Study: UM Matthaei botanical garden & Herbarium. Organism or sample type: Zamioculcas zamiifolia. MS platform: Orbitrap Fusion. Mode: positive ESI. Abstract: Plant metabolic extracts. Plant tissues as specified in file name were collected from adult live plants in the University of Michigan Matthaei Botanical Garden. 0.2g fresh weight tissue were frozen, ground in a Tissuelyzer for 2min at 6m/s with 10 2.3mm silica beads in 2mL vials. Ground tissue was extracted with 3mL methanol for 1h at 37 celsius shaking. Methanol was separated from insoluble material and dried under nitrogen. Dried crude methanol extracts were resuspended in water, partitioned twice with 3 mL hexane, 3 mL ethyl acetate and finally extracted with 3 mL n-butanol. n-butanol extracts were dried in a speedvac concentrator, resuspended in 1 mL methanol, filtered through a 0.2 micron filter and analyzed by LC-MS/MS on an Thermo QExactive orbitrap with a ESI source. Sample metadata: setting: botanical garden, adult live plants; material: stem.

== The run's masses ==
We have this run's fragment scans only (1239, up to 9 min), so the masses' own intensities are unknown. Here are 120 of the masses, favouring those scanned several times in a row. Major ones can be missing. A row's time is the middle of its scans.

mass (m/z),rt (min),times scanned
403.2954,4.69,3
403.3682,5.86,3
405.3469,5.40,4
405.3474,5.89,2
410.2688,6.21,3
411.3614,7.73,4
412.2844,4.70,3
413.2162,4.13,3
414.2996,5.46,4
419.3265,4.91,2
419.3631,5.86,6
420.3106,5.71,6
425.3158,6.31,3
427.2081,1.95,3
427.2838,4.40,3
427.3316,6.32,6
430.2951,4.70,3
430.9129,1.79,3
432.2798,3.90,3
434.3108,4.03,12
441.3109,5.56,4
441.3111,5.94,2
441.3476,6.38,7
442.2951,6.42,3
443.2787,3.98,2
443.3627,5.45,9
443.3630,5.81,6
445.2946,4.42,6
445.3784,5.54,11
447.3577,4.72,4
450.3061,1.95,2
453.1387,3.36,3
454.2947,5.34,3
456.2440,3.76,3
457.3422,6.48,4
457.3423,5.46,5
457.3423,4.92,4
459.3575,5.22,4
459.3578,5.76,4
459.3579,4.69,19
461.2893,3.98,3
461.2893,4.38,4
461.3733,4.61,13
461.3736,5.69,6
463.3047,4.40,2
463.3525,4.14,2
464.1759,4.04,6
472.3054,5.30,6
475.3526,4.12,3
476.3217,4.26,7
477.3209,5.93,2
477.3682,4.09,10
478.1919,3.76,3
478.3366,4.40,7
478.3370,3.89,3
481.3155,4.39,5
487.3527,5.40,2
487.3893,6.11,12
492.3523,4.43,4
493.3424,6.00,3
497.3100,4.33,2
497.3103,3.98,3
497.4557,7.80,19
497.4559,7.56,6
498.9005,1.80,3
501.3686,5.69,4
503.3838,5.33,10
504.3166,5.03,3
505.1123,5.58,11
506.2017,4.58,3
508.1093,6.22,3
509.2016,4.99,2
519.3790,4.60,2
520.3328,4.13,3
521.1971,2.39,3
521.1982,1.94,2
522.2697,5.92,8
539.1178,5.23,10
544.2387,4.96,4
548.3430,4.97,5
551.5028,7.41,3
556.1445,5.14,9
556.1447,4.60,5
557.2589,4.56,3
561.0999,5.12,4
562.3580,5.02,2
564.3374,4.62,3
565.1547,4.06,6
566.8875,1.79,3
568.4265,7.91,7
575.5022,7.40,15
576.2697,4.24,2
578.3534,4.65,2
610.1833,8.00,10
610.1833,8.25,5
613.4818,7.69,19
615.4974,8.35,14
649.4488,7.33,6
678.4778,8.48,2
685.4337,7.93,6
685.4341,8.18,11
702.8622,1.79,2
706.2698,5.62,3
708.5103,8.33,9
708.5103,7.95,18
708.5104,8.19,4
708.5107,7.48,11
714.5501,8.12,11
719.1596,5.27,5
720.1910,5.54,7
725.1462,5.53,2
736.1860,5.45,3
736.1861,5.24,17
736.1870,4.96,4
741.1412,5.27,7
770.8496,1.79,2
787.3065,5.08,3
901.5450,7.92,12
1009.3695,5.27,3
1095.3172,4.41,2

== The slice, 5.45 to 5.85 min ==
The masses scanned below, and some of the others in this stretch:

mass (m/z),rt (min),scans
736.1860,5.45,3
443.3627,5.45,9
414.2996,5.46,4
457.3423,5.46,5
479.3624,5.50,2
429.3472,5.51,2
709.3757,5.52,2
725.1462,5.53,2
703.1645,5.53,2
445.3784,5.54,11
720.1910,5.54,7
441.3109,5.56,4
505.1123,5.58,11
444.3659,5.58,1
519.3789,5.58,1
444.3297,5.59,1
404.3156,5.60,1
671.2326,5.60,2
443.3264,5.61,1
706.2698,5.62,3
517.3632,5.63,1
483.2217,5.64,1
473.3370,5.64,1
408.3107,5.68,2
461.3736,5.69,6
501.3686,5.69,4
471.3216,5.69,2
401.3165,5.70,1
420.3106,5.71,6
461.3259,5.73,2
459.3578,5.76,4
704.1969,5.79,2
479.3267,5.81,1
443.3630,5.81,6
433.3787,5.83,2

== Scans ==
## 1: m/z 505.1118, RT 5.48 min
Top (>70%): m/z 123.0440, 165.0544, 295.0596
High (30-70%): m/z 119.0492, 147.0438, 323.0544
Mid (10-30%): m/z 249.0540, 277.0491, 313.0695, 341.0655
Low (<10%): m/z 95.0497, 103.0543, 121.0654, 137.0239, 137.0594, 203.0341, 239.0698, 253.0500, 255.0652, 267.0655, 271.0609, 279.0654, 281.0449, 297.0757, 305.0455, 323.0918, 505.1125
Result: C27H21O10+; most likely C27H20O10 as [M+H]+. No structure assigned. (p = 0.71).
Peaks: 95.0497 C6H7O+; 119.0492 C8H7O+; 123.0440 C7H7O2+; 137.0239 C7H5O3+; 147.0438 C9H7O2+; 165.0544 C9H9O3+; 249.0540 C16H9O3+; 267.0655 C16H11O4+; 277.0491 C17H9O4+; 279.0654 C17H11O4+; 281.0449 C16H9O5+; 295.0596 C17H11O5+; 297.0757 C17H13O5+; 313.0695 C17H13O6+; 323.0544 C18H11O6+; 341.0655 C18H13O7+; 505.1125 C27H21O10+ (precursor)

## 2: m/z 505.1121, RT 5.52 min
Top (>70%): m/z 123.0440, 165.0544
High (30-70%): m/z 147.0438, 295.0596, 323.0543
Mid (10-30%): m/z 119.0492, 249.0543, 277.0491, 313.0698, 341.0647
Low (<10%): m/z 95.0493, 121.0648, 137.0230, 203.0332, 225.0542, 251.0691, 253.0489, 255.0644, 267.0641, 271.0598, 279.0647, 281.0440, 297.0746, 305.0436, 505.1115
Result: C27H21O10+; most likely C27H20O10 as [M+H]+. No structure assigned. (p = 0.71).
Peaks: 95.0493 C6H7O+; 119.0492 C8H7O+; 123.0440 C7H7O2+; 147.0438 C9H7O2+; 165.0544 C9H9O3+; 203.0332 C11H7O4+; 249.0543 C16H9O3+; 253.0489 C15H9O4+; 267.0641 C16H11O4+; 277.0491 C17H9O4+; 279.0647 C17H11O4+; 281.0440 C16H9O5+; 295.0596 C17H11O5+; 297.0746 C17H13O5+; 313.0698 C17H13O6+; 323.0543 C18H11O6+; 341.0647 C18H13O7+; 505.1115 C27H21O10+ (precursor)

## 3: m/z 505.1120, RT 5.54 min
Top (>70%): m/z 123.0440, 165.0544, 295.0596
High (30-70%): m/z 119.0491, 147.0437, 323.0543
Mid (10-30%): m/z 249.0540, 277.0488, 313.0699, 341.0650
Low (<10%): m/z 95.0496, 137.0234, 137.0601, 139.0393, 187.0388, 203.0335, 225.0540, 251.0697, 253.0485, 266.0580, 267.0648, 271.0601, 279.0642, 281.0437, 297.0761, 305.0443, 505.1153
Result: C27H21O10+; most likely C27H20O10 as [M+H]+. No structure assigned. (p = 0.71).
Peaks: 95.0496 C6H7O+; 119.0491 C8H7O+; 123.0440 C7H7O2+; 137.0234 C7H5O3+; 147.0437 C9H7O2+; 165.0544 C9H9O3+; 203.0335 C11H7O4+; 249.0540 C16H9O3+; 253.0485 C15H9O4+; 267.0648 C16H11O4+; 277.0488 C17H9O4+; 279.0642 C17H11O4+; 281.0437 C16H9O5+; 295.0596 C17H11O5+; 297.0761 C17H13O5+; 313.0699 C17H13O6+; 323.0543 C18H11O6+; 341.0650 C18H13O7+; 505.1153 C27H21O10+ (precursor)

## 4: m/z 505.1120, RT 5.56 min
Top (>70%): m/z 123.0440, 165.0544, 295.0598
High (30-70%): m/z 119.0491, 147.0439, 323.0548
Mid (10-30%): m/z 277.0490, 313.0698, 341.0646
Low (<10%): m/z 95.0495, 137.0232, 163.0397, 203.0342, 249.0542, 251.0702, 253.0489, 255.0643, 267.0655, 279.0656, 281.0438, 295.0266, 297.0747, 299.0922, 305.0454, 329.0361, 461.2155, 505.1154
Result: C27H21O10+; most likely C27H20O10 as [M+H]+. No structure assigned. (p = 0.71).
Peaks: 119.0491 C8H7O+; 123.0440 C7H7O2+; 137.0232 C7H5O3+; 147.0439 C9H7O2+; 165.0544 C9H9O3+; 203.0342 C11H7O4+; 249.0542 C16H9O3+; 253.0489 C15H9O4+; 267.0655 C16H11O4+; 277.0490 C17H9O4+; 281.0438 C16H9O5+; 295.0598 C17H11O5+; 297.0747 C17H13O5+; 313.0698 C17H13O6+; 323.0548 C18H11O6+; 341.0646 C18H13O7+; 505.1154 C27H21O10+ (precursor)

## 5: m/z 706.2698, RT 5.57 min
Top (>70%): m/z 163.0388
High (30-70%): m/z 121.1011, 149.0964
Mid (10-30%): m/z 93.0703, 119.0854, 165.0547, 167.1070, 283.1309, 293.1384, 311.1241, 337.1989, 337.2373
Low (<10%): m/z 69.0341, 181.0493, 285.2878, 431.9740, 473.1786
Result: Ion formula probably C34H44NO15+. Another ion of the same compound would help confirm this. (p = 0.61).
Peaks: 69.0341 C4H5O+; 93.0703 C7H9+; 119.0854 C9H11+; 121.1011 C9H13+; 149.0964 C10H13O+; 163.0388 C9H7O3+; 165.0547 C9H9O3+; 167.1070 C10H15O2+; 181.0493 C9H9O4+; 293.1384 C16H21O5+; 337.2373 C20H33O4+

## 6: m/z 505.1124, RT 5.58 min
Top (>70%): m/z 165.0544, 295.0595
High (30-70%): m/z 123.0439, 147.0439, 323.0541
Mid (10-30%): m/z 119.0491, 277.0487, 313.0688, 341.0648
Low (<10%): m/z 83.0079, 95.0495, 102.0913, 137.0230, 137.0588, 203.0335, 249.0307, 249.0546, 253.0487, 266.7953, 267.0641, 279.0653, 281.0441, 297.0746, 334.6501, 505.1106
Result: C27H21O10+; most likely C27H20O10 as [M+H]+. No structure assigned. (p = 0.71).
Peaks: 95.0495 C6H7O+; 119.0491 C8H7O+; 123.0439 C7H7O2+; 137.0230 C7H5O3+; 147.0439 C9H7O2+; 165.0544 C9H9O3+; 203.0335 C11H7O4+; 249.0546 C16H9O3+; 267.0641 C16H11O4+; 277.0487 C17H9O4+; 281.0441 C16H9O5+; 295.0595 C17H11O5+; 297.0746 C17H13O5+; 323.0541 C18H11O6+; 341.0648 C18H13O7+; 505.1106 C27H21O10+ (precursor)

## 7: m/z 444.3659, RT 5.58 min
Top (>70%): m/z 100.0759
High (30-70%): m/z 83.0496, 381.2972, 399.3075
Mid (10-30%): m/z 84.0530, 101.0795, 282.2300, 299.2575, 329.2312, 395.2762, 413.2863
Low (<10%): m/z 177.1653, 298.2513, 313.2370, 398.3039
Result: The ion is C28H47N2O2+. The selected precursor is its M+1 isotope peak.

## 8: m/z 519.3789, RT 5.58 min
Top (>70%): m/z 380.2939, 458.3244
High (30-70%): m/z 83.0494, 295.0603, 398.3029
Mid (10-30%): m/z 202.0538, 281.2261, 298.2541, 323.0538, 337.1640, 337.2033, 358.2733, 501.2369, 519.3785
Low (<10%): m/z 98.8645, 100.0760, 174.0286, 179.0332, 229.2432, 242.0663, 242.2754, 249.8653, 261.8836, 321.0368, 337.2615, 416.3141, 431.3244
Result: Ion formula probably C30H51N2O5+.

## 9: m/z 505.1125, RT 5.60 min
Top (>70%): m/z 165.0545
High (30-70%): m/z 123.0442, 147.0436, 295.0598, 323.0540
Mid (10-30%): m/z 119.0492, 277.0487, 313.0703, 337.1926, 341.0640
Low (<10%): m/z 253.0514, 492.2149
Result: C27H21O10+; most likely C27H20O10 as [M+H]+. No structure assigned. (p = 0.71).
Peaks: 119.0492 C8H7O+; 123.0442 C7H7O2+; 147.0436 C9H7O2+; 165.0545 C9H9O3+; 277.0487 C17H9O4+; 295.0598 C17H11O5+; 313.0703 C17H13O6+; 323.0540 C18H11O6+

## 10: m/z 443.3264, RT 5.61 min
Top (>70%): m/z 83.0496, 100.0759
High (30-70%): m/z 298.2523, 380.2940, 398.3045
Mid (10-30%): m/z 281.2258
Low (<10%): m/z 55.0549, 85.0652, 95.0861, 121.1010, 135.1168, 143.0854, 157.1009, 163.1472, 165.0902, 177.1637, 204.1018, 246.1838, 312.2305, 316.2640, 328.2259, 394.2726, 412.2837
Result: Losses from the precursor: CH3NO to 398.3045. Fragments with one fitting formula: 100.0759 C5H10NO+.

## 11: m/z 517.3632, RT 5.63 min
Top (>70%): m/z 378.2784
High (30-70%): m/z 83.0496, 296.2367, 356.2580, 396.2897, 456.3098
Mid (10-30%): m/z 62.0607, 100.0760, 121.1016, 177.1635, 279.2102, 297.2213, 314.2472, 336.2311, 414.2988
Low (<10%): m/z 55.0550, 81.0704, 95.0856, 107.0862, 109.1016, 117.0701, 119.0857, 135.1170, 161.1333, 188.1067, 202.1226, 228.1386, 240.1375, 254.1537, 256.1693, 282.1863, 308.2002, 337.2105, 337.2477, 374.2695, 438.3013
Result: Ion formula probably C30H49N2O5+. (p = 0.61). Likely class: Steroids and steroid derivatives.
Peaks: 55.0550 C4H7+; 62.0607 C2H8NO+; 81.0704 C6H9+; 83.0496 C5H7O+; 100.0760 C5H10NO+; 121.1016 C9H13+; 177.1635 C13H21+; 188.1067 C12H14NO+; 202.1226 C13H16NO+; 228.1386 C15H18NO+; 254.1537 C17H20NO+; 256.1693 C17H22NO+; 279.2102 C21H27+; 296.2367 C21H30N+; 297.2213 C21H29O+; 314.2472 C21H32NO+; 356.2580 C23H34NO2+; 374.2695 C23H36NO3+; 396.2897 C26H38NO2+; 414.2988 C26H40NO3+; 438.3013 C28H40NO3+; 456.3098 C28H42NO4+ (C2H7NO lost)

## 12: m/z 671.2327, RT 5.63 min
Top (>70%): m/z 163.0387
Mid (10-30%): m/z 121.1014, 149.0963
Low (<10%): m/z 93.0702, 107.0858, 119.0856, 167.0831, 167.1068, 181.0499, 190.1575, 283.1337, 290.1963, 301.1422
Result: Fragments with one fitting formula: 167.1068 C10H15O2+, 149.0963 C10H13O+, 121.1014 C9H13+, 93.0702 C7H9+.

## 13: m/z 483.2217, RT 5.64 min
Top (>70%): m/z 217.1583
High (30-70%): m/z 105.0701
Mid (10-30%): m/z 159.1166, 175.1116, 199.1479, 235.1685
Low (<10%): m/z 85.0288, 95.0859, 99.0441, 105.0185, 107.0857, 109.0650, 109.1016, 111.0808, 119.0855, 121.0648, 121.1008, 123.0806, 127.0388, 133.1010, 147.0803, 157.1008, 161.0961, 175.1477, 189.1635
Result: The ion is C24H35O10+. (p = 0.99).
Peaks: 85.0288 C4H5O2+; 95.0859 C7H11+; 105.0701 C8H9+; 107.0857 C8H11+; 109.0650 C7H9O+; 119.0855 C9H11+; 121.1008 C9H13+; 127.0388 C6H7O3+; 159.1166 C12H15+; 161.0961 C11H13O+; 175.1116 C12H15O+; 175.1477 C13H19+; 189.1635 C14H21+; 199.1479 C15H19+; 217.1583 C15H21O+; 235.1685 C15H23O2+

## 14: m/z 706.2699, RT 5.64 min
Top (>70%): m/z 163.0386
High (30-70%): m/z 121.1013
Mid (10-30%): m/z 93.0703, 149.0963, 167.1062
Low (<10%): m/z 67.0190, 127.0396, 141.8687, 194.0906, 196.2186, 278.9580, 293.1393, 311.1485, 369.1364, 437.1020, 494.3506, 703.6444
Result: Ion formula probably C34H44NO15+. Another ion of the same compound would help confirm this. (p = 0.67).
Peaks: 93.0703 C7H9+; 121.1013 C9H13+; 127.0396 C6H7O3+; 149.0963 C10H13O+; 163.0386 C9H7O3+; 167.1062 C10H15O2+; 311.1485 C16H23O6+

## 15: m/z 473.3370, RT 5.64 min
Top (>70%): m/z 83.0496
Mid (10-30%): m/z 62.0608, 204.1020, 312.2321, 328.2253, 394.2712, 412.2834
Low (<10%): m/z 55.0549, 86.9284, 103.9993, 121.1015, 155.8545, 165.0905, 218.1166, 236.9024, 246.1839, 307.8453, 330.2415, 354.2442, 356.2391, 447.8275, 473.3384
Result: Ion formula probably C28H45N2O4+. (p = 0.80).
Peaks: 62.0608 C2H8NO+; 83.0496 C5H7O+; 165.0905 C10H13O2+; 204.1020 C12H14NO2+; 312.2321 C21H30NO+; 412.2834 C26H38NO3+ (C2H7NO lost); 473.3384 C28H45N2O4+ (precursor)

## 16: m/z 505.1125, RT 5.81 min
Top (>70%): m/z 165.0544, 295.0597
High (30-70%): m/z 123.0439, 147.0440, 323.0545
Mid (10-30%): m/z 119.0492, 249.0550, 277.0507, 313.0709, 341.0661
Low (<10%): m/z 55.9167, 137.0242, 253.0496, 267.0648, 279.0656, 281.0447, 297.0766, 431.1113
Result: The ion is C27H21O10+. (p = 0.98).
Peaks: 119.0492 C8H7O+; 123.0439 C7H7O2+; 137.0242 C7H5O3+; 147.0440 C9H7O2+; 165.0544 C9H9O3+; 249.0550 C16H9O3+; 253.0496 C15H9O4+; 267.0648 C16H11O4+; 279.0656 C17H11O4+; 281.0447 C16H9O5+; 295.0597 C17H11O5+; 313.0709 C17H13O6+; 323.0545 C18H11O6+; 341.0661 C18H13O7+; 431.1113 C25H19O7+ (C2H2O3 lost)

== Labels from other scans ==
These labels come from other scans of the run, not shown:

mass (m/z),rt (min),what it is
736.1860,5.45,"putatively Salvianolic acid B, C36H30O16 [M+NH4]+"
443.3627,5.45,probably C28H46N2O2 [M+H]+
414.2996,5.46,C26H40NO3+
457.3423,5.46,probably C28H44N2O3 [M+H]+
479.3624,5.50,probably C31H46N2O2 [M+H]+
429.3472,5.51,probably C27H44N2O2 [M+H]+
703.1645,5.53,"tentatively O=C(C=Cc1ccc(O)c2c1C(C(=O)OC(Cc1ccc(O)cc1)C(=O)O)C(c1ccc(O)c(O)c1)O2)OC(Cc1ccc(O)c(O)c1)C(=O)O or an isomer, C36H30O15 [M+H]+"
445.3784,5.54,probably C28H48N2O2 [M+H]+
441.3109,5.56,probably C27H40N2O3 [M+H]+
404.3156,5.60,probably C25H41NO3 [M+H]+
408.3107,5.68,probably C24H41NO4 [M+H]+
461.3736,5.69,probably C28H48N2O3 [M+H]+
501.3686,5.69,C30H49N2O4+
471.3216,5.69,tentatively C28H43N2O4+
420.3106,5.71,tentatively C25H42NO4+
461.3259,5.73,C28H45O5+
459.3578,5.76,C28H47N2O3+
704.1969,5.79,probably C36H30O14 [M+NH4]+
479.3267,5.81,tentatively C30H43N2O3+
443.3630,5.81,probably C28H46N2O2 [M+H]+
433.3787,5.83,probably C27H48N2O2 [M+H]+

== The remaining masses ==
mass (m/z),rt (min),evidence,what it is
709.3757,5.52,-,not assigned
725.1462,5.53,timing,probably [M+Na]+ of the molecule that gives 703.1645 (C36H30O15)
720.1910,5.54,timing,probably [M+NH4]+ of the molecule that gives 703.1645 (C36H30O15)
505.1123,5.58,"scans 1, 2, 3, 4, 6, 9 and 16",probably C27H20O10 [M+H]+
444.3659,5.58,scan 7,perhaps an isotope peak of C28H47N2O2+
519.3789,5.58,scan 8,tentatively C30H51N2O5+
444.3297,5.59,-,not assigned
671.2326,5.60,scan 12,not assigned
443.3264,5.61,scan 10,not assigned
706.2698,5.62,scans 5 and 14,tentatively C34H44NO15+
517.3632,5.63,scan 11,tentatively C30H49N2O5+
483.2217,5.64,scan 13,C24H35O10+
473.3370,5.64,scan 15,tentatively C28H45N2O4+
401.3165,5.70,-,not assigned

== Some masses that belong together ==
- At 5.53 min, 3 masses probably come from one molecule, tentatively O=C(C=Cc1ccc(O)c2c1C(C(=O)OC(Cc1ccc(O)cc1)C(=O)O)C(c1ccc(O)c(O)c1)O2)OC(Cc1ccc(O)c(O)c1)C(=O)O or an isomer (C36H30O15): 703.1645 [M+H]+, 725.1462 [M+Na]+ and 720.1910 [M+NH4]+.